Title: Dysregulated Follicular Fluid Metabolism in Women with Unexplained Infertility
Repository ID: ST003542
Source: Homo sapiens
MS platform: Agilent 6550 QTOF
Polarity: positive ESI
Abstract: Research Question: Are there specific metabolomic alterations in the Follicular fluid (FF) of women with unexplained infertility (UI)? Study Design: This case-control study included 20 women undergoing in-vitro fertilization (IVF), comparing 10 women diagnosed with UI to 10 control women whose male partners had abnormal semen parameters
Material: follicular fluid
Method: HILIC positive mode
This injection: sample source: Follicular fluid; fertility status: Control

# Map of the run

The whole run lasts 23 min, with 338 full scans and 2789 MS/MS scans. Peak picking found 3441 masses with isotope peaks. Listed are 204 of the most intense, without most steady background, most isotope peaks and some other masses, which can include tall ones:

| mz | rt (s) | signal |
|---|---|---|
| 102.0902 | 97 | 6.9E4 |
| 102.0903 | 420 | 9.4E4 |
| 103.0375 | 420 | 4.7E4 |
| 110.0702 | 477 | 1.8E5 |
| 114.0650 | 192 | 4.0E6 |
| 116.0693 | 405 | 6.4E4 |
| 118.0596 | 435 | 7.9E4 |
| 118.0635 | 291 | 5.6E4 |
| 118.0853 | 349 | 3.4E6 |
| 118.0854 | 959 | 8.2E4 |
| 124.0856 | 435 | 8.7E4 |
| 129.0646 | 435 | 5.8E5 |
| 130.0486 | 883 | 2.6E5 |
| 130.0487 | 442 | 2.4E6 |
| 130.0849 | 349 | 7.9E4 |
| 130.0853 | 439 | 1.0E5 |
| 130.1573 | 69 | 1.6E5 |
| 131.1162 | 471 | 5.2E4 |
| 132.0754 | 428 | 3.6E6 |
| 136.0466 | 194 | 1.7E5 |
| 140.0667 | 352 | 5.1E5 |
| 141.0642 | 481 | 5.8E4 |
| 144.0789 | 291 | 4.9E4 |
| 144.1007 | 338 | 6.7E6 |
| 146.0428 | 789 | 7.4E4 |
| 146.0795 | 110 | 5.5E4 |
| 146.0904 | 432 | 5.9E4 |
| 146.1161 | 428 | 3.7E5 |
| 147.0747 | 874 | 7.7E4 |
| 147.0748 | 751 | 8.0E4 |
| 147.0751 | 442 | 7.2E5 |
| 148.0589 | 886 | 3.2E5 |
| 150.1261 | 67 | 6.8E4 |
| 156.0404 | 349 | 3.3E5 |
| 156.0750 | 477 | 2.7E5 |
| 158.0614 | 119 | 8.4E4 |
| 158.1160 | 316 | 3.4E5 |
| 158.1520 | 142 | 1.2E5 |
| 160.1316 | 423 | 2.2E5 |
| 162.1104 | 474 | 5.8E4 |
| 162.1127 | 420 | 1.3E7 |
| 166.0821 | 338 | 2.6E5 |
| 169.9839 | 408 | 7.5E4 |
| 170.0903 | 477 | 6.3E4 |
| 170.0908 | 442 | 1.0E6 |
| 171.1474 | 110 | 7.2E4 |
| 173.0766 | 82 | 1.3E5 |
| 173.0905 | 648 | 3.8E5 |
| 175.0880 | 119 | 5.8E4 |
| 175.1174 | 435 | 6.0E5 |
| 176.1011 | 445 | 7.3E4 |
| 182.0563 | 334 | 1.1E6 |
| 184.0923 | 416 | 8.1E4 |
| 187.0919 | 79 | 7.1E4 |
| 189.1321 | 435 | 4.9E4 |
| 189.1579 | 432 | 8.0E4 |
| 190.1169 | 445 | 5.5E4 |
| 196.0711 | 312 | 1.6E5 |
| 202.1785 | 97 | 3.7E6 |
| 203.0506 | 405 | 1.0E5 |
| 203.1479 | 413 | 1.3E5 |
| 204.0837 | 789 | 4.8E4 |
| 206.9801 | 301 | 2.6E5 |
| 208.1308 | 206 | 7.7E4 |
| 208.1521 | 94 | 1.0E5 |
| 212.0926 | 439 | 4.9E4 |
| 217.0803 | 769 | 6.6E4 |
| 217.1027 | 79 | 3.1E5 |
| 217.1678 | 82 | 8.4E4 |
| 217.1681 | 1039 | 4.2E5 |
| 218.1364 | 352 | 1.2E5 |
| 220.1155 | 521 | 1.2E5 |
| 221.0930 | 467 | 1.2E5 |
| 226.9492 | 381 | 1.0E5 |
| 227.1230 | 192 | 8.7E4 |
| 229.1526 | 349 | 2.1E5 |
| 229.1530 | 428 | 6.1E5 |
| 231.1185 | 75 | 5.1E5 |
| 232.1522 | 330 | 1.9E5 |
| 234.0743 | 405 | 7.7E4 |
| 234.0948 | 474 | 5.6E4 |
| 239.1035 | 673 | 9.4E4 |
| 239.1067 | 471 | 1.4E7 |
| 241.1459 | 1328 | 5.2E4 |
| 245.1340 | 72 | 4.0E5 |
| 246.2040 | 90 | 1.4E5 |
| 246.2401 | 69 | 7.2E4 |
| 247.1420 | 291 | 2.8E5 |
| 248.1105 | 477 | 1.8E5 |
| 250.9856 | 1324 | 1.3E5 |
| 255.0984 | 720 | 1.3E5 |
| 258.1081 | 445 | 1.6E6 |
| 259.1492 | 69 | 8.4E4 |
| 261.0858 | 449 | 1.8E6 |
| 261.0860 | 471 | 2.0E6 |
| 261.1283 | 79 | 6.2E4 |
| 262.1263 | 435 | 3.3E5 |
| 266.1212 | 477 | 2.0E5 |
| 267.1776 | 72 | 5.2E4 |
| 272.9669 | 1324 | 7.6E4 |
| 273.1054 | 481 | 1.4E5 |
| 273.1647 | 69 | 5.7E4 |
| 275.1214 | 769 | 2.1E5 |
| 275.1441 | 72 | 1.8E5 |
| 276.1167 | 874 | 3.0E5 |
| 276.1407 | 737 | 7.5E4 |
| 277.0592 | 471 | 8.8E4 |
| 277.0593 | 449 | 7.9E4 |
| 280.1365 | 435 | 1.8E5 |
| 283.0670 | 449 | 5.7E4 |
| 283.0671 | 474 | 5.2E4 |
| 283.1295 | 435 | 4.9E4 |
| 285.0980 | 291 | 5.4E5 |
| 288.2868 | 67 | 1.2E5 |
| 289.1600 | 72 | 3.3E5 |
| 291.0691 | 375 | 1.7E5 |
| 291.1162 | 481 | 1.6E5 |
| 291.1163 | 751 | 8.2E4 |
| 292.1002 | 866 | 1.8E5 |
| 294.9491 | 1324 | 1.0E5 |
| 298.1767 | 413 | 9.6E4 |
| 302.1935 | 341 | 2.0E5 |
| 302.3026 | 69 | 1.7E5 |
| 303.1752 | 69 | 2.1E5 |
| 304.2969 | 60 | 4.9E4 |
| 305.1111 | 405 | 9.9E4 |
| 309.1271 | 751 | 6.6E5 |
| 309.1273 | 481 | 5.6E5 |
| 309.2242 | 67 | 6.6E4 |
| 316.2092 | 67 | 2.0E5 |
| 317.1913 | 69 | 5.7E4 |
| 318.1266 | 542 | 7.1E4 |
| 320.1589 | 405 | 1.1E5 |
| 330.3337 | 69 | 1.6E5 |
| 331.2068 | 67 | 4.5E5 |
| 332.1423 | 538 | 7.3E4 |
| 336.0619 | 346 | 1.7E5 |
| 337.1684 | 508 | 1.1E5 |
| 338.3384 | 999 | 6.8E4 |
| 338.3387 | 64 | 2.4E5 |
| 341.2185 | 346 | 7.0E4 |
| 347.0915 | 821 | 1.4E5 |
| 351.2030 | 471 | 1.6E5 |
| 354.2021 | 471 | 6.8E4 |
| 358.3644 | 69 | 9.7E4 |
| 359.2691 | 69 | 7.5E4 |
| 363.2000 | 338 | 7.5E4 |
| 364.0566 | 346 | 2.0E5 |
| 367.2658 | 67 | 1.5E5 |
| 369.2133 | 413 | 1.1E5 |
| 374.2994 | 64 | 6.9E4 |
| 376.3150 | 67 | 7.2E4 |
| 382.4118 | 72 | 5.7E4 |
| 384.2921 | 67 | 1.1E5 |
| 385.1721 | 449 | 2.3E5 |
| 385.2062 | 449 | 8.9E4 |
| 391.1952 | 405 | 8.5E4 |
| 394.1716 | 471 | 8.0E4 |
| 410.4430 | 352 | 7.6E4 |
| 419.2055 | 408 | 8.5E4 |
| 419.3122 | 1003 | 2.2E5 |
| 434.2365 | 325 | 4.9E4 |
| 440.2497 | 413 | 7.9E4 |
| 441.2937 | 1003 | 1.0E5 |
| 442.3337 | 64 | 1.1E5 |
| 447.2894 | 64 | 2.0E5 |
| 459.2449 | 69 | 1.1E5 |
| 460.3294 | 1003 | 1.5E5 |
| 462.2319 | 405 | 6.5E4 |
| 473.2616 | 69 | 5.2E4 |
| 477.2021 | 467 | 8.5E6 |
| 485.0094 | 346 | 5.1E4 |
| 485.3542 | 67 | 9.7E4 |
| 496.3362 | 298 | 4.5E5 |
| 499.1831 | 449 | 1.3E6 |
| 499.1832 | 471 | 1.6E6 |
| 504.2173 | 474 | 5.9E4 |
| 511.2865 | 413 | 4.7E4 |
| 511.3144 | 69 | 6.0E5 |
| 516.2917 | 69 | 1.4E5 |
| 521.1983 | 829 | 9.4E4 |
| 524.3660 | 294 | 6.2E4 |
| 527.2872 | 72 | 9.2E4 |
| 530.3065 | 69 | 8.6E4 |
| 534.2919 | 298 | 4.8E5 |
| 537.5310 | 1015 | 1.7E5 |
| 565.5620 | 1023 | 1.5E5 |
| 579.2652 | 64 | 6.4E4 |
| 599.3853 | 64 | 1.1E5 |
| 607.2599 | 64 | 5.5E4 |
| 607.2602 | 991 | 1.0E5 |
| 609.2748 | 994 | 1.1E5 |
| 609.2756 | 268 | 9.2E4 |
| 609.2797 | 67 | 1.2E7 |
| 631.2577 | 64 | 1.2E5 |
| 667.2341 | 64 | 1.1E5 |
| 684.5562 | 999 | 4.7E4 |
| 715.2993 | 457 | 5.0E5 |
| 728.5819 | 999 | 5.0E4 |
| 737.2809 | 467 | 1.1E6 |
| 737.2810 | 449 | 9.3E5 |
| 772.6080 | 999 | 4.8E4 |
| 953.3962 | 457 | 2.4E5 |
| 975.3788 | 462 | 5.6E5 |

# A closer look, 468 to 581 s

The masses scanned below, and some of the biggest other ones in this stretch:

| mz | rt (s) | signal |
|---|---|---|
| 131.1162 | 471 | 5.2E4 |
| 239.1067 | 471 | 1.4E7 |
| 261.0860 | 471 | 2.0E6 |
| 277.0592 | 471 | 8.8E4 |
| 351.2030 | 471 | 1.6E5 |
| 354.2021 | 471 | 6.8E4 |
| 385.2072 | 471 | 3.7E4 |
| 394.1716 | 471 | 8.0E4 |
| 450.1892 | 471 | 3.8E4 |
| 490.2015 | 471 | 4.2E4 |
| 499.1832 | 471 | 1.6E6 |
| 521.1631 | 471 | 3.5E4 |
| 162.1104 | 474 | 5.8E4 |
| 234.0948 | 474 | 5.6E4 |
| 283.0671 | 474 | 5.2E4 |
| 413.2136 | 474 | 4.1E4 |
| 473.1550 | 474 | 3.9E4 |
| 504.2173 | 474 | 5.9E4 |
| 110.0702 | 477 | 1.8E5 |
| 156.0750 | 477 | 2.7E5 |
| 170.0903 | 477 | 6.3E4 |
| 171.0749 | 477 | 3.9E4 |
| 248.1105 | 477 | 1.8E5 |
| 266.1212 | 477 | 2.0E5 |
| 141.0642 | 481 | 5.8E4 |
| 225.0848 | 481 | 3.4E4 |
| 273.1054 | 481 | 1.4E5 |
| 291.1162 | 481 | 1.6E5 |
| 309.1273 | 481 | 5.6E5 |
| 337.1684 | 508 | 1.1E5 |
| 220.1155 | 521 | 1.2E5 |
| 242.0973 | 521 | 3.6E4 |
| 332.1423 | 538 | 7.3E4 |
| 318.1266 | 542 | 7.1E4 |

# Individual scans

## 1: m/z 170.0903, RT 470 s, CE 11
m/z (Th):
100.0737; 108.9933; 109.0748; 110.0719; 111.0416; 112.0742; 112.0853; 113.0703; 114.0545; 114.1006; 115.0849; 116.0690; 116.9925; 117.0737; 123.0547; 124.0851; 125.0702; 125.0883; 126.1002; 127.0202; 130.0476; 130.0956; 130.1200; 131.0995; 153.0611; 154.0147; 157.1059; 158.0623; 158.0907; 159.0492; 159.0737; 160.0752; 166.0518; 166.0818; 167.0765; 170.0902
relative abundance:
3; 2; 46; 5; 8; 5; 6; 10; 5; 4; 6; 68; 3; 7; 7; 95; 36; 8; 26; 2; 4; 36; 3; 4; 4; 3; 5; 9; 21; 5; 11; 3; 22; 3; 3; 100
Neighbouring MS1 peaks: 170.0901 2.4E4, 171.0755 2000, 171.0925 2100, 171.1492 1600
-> Ion C7H12N3O2+, likely [M+H]+ of C7H11N3O2; structure open. Confidence 0.94.
Candidates, with the chance of each:
- 1-Methyl-L-histidine, Cn1cnc(CC(N)C(=O)O)c1 as [M+H]+ 0.07
- 3-methylhistidine, C[n+]1c[nH]cc1CC(N)C(=O)O as [M+H]+ 0.04
- other 0.89
Fragment ions:
- m/z 109.0748 C6H9N2+ (CH3NO2 lost)
- m/z 112.0742 C6H10NO+ (CH2N2O lost)
- m/z 112.0853 C5H10N3+ (C2H2O2 lost)
- m/z 113.0703 C5H9N2O+ (C2H3NO lost)
- m/z 114.0545 C5H8NO2+ (C2H4N2 lost)
- m/z 115.0849 C5H11N2O+ (C2HNO lost)
- m/z 116.0690 C5H10NO2+ (C2H2N2 lost)
- m/z 123.0547 C6H7N2O+ (CH5NO lost)
- m/z 124.0851 C6H10N3+ (CH2O2 lost)
- m/z 125.0702 C6H9N2O+ (CH3NO lost)
- m/z 170.0902 C7H12N3O2+ precursor

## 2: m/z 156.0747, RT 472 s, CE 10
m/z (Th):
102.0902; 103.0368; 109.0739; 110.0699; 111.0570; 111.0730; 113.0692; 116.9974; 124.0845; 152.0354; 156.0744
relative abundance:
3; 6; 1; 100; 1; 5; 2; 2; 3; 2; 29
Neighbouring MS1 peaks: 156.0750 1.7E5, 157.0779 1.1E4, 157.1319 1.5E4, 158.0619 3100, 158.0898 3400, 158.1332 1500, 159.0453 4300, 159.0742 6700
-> Likely histidine, NC(Cc1c[nH]cn1)C(=O)O (C6H9N3O2, [M+H]+). Confidence 0.81. Likely class: Carboxylic acids and derivatives.
Candidates for C6H9N3O2 [M+H]+, with the chance of each:
- histidine, NC(Cc1c[nH]cn1)C(=O)O 0.81
- other 0.19
Fragment ions:
- m/z 110.0699 C5H8N3+ histidine immonium
- m/z 156.0744 C6H10N3O2+ precursor

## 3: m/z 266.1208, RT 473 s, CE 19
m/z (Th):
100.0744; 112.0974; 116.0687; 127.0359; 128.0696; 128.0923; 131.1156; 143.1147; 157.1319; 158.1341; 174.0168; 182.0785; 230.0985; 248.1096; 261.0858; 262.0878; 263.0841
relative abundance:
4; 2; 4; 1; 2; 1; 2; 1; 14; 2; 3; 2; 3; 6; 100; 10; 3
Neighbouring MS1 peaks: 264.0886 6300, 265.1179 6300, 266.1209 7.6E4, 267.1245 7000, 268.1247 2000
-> Ion formula probably C10H20NO7+. This scan alone may not settle the call. Much of the strong signal is not assigned to this ion.

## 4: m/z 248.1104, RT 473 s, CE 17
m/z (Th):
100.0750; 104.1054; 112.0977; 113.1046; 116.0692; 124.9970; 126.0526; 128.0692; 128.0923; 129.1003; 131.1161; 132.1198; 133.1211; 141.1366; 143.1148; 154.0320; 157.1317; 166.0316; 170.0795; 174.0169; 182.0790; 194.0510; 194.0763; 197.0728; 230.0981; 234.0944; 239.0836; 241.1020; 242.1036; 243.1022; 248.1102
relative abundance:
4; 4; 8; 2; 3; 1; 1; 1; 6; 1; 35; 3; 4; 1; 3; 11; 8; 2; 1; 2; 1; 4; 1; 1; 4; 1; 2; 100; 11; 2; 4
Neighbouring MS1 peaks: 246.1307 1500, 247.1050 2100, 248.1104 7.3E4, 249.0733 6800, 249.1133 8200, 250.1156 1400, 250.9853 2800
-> Comes out with scan 3, whose fragments include this mass, so it may be a piece formed before the scan. Without that clue: Ion formula probably C10H18NO6+. This scan alone may not settle the call. Much of the strong signal is not assigned to this ion.

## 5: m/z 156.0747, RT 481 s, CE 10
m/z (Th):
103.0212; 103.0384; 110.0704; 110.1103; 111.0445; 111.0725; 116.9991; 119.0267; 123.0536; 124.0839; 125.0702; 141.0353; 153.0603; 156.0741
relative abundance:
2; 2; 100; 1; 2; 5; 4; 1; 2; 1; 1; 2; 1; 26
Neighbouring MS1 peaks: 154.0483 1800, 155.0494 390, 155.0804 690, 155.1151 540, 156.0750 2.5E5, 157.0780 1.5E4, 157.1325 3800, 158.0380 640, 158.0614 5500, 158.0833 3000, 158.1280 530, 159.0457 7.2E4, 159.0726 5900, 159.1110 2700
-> Likely histidine, NC(Cc1c[nH]cn1)C(=O)O (C6H9N3O2, [M+H]+). Confidence 0.86. Likely class: Carboxylic acids and derivatives. This scan alone may not settle the call.
Candidates for C6H9N3O2 [M+H]+, with the chance of each:
- histidine, NC(Cc1c[nH]cn1)C(=O)O 0.86
- other 0.14
Fragment ions:
- m/z 110.0704 C5H8N3+ histidine immonium
- m/z 156.0741 C6H10N3O2+ precursor

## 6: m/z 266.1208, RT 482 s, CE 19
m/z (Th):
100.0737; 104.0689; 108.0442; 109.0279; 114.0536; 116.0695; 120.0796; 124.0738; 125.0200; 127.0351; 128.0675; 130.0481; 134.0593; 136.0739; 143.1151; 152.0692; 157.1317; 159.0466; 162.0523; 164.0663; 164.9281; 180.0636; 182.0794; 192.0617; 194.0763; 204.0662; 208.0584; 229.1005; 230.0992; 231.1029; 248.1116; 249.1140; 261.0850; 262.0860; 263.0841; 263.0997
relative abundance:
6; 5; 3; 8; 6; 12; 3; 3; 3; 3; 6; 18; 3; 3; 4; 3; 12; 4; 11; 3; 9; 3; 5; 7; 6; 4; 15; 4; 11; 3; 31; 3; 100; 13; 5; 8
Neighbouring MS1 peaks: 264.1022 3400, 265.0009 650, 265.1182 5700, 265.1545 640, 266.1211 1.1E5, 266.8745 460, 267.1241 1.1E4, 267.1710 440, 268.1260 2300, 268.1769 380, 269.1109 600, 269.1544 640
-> Ion formula probably C10H20NO7+. This scan alone may not settle the call. Much of the strong signal is not assigned to this ion.

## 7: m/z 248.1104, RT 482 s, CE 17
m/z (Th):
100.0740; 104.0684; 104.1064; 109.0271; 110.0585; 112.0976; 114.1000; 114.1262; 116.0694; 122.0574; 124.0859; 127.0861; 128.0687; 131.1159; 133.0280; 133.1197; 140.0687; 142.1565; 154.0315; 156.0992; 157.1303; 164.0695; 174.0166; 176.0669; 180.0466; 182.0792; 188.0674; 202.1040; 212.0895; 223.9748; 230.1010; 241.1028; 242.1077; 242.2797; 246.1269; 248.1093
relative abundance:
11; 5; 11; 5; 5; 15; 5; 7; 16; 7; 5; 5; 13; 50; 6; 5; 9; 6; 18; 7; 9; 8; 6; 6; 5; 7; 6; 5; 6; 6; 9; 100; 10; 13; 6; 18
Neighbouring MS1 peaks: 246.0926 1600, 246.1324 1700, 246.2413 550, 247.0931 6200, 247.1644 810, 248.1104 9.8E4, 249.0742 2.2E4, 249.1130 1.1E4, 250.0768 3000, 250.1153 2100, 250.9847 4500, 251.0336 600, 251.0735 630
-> Comes out with scan 3, which has this ion among its fragments, so it may be a piece formed before the scan. From this scan alone: Ion formula probably C10H18NO6+. This ion alone may not settle the call.

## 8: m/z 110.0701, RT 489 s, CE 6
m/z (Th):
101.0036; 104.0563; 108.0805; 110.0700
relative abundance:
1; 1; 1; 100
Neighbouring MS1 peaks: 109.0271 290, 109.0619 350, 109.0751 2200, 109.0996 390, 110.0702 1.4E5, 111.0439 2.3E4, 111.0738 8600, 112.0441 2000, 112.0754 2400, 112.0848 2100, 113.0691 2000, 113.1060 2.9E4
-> This mass peaks at the same time as that of scan 2, which has this ion among its fragments, so it may be a piece broken off in the ion source. Going by this scan only: Ion formula probably C5H8N3+. May be an in-source fragment.

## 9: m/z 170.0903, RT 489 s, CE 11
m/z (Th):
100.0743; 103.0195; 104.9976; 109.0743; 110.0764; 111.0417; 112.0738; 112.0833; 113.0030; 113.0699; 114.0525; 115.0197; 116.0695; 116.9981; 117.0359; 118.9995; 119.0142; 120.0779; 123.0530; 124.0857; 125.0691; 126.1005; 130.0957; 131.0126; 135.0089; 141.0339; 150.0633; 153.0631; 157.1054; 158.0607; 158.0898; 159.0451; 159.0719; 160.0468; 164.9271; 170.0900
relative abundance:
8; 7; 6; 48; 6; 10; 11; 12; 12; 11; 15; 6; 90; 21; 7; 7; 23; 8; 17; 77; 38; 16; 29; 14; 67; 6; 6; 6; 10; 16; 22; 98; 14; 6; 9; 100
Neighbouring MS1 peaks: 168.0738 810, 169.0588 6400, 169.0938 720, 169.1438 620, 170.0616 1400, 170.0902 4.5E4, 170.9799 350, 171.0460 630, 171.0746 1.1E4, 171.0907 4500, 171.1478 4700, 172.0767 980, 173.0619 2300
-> Composition C7H12N3O2+; not identified further. This scan alone may not settle the call.

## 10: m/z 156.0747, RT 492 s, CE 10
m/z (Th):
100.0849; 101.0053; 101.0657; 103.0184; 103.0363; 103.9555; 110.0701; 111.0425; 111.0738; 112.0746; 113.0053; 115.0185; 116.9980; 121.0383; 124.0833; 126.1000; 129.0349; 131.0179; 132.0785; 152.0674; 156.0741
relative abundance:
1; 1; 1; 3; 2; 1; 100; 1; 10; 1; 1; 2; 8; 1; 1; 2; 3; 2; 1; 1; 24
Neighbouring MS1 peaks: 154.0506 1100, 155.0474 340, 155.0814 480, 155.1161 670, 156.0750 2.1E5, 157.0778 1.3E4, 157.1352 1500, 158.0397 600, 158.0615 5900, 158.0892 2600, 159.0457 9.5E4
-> histidine, NC(Cc1c[nH]cn1)C(=O)O; C6H9N3O2, [M+H]+. No standard was run. Confidence 0.91. Likely class: Carboxylic acids and derivatives.
Candidates for C6H9N3O2 [M+H]+, with the chance of each:
- histidine, NC(Cc1c[nH]cn1)C(=O)O 0.91
- other 0.09
Fragment ions:
- m/z 110.0701 C5H8N3+ histidine immonium
- m/z 156.0741 C6H10N3O2+ precursor

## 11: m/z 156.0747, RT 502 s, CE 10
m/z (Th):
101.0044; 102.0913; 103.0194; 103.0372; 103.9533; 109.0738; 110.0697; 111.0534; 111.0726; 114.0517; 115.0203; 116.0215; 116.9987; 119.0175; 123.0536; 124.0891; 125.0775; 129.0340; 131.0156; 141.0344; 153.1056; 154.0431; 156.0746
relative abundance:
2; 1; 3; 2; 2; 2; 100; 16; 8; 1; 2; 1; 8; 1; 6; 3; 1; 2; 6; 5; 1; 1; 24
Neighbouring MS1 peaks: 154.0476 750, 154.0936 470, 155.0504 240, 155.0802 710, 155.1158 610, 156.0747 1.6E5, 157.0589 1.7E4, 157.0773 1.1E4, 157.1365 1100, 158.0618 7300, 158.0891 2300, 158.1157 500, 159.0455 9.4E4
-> histidine, NC(Cc1c[nH]cn1)C(=O)O; C6H9N3O2, [M+H]+. No standard was run. Confidence 0.91. Likely class: Carboxylic acids and derivatives.
Candidates for C6H9N3O2 [M+H]+, with the chance of each:
- histidine, NC(Cc1c[nH]cn1)C(=O)O 0.91
- other 0.09
Fragment ions:
- m/z 110.0697 C5H8N3+ histidine immonium
- m/z 111.0534 C5H7N2O+ (CH3NO lost)
- m/z 156.0746 C6H10N3O2+ precursor

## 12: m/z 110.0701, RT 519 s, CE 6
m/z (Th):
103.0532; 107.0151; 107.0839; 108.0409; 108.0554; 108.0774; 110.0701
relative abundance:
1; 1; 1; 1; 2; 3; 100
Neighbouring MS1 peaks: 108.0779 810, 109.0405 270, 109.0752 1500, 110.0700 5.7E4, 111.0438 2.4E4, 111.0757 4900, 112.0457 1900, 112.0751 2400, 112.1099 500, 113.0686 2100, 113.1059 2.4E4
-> This mass peaks at the same time as that of scan 2, whose fragments include this mass, so it may be a piece broken off in the ion source. Going by this scan only: Ion formula probably C5H8N3+. May be an in-source fragment.

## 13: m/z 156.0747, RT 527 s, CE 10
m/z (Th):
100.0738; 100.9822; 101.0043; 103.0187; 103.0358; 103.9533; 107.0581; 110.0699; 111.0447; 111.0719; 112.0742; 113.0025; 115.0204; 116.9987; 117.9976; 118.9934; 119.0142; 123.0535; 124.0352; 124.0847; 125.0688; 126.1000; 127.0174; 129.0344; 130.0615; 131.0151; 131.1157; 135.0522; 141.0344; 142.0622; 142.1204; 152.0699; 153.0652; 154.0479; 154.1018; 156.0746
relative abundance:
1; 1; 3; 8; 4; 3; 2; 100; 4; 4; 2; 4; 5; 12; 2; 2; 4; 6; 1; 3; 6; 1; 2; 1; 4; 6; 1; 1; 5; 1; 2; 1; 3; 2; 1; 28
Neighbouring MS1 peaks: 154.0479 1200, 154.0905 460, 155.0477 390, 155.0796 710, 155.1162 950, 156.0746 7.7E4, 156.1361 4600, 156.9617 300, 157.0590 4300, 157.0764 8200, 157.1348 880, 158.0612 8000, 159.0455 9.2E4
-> histidine, NC(Cc1c[nH]cn1)C(=O)O; C6H9N3O2, [M+H]+. No standard was run. Confidence 0.90. Likely class: Carboxylic acids and derivatives.
Candidates for C6H9N3O2 [M+H]+, with the chance of each:
- histidine, NC(Cc1c[nH]cn1)C(=O)O 0.90
- other 0.10
Fragment ions:
- m/z 110.0699 C5H8N3+ histidine immonium
- m/z 156.0746 C6H10N3O2+ precursor

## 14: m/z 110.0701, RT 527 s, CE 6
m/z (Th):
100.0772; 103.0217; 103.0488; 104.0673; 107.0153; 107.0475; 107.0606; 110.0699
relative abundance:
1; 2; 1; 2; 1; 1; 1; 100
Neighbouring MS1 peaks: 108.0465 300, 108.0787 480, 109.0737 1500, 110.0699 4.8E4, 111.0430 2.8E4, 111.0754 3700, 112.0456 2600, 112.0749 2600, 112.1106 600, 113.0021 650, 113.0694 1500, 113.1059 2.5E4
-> This mass peaks at the same time as that of scan 2, whose fragments include this mass, so it may be a piece formed before the scan. Going by this scan only: Composition C5H8N3+; not identified further. May be an in-source fragment.

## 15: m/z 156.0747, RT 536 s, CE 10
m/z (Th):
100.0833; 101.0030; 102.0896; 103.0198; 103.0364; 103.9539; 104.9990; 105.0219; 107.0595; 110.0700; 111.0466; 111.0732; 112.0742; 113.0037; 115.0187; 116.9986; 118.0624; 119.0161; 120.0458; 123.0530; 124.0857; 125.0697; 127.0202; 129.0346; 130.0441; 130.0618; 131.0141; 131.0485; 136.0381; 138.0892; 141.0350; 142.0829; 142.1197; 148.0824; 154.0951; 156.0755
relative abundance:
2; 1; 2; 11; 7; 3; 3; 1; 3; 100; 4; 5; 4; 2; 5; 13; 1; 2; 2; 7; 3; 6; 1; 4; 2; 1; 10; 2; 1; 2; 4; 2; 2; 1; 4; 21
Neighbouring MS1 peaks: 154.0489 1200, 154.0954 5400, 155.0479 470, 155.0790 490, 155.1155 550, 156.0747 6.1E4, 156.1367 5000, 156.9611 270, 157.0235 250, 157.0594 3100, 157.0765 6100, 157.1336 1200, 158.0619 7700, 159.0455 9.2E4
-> histidine, NC(Cc1c[nH]cn1)C(=O)O; C6H9N3O2, [M+H]+. No standard was run. Confidence 0.90. Likely class: Carboxylic acids and derivatives.
Candidates for C6H9N3O2 [M+H]+, with the chance of each:
- histidine, NC(Cc1c[nH]cn1)C(=O)O 0.90
- other 0.10
Fragment ions:
- m/z 110.0700 C5H8N3+ histidine immonium
- m/z 156.0755 C6H10N3O2+ precursor

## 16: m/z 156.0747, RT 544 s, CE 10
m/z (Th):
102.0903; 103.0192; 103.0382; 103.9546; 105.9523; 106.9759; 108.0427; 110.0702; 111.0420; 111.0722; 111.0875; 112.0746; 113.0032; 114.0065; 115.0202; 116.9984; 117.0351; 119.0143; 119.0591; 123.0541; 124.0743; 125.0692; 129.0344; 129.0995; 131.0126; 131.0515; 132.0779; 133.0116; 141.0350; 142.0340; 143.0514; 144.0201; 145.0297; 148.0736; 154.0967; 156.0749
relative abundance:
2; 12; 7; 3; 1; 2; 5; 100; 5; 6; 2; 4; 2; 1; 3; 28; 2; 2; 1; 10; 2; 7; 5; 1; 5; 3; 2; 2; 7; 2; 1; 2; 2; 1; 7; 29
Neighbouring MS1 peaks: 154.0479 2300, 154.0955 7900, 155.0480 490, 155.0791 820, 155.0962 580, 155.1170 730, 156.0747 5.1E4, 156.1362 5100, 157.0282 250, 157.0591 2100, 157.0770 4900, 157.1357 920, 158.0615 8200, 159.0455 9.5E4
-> Likely histidine, NC(Cc1c[nH]cn1)C(=O)O (C6H9N3O2, [M+H]+). Confidence 0.89. Likely class: Carboxylic acids and derivatives.
Candidates for C6H9N3O2 [M+H]+, with the chance of each:
- histidine, NC(Cc1c[nH]cn1)C(=O)O 0.89
- other 0.11
Fragment ions:
- m/z 110.0702 C5H8N3+ histidine immonium
- m/z 156.0749 C6H10N3O2+ precursor

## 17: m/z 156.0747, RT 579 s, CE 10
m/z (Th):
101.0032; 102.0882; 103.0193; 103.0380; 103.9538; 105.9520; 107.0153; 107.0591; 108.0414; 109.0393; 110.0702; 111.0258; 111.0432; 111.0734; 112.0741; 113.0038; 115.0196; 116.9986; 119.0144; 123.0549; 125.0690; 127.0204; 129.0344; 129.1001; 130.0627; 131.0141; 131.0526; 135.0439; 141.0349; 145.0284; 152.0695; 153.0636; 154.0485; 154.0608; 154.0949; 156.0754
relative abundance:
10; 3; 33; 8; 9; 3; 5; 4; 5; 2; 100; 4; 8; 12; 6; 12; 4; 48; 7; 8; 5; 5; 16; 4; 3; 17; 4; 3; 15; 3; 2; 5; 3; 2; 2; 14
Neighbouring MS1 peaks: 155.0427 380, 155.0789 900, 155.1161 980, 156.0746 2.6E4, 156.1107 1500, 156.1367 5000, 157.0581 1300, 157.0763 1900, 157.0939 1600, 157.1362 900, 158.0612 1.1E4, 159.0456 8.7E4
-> Likely histidine, NC(Cc1c[nH]cn1)C(=O)O (C6H9N3O2, [M+H]+). Much of the strong signal is not assigned to this ion.

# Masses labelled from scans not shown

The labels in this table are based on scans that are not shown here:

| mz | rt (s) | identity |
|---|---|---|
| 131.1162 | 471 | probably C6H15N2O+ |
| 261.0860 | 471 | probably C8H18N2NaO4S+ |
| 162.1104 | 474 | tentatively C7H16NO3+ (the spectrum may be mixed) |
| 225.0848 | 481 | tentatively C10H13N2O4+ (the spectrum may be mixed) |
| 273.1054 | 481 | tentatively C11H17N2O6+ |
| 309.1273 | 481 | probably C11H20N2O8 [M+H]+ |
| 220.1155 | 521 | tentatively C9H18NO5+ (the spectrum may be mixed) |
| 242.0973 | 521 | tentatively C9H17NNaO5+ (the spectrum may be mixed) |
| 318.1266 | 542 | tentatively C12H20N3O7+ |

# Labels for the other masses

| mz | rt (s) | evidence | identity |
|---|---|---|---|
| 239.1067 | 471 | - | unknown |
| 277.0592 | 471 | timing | probably [M+K]+ of the molecule that gives 261.0860 (C8H18N2O4S) |
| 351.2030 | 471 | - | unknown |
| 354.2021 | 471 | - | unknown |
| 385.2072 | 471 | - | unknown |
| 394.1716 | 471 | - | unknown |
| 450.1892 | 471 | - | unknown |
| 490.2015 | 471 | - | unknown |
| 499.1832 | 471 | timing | probably [2M+Na]+ of the molecule that gives 261.0860 (C8H18N2O4S) |
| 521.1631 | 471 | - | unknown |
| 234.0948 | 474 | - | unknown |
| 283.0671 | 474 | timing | probably [M+2Na-H]+ of the molecule that gives 261.0860 (C8H18N2O4S) |
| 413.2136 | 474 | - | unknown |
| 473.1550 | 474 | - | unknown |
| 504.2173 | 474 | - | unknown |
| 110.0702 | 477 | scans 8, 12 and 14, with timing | C5H8N3+, probably an in-source fragment of the molecule that gives 156.0750 (likely histidine) |
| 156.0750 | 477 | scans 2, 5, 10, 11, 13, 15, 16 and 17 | likely histidine, C6H9N3O2 [M+H]+ |
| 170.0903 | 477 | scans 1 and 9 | probably C7H11N3O2 [M+H]+ |
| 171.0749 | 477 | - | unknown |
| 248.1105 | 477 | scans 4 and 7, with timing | C10H18NO6+, probably an in-source fragment of the molecule that gives 266.1212 (tentatively C10H20NO7+) |
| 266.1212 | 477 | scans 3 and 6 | tentatively C10H20NO7+ (the spectrum may be mixed) |
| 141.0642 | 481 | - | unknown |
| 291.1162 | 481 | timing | probably [M+H-H2O]+ of the molecule that gives 309.1273 (C11H20N2O8) |
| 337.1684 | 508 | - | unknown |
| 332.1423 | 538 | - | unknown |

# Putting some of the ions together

- At 471 s, 4 masses probably come from one molecule, C8H18N2O4S: 261.0860 [M+Na]+, 277.0592 [M+K]+, 283.0671 [M+2Na-H]+ and 499.1832 [2M+Na]+.
- At 477 s, 2 masses probably come from one molecule, likely histidine (C6H9N3O2): 156.0750 [M+H]+ and 110.0702 fragment.
- At 481 s, 2 masses probably come from one molecule, C11H20N2O8: 309.1273 [M+H]+ and 291.1162 [M+H-H2O]+.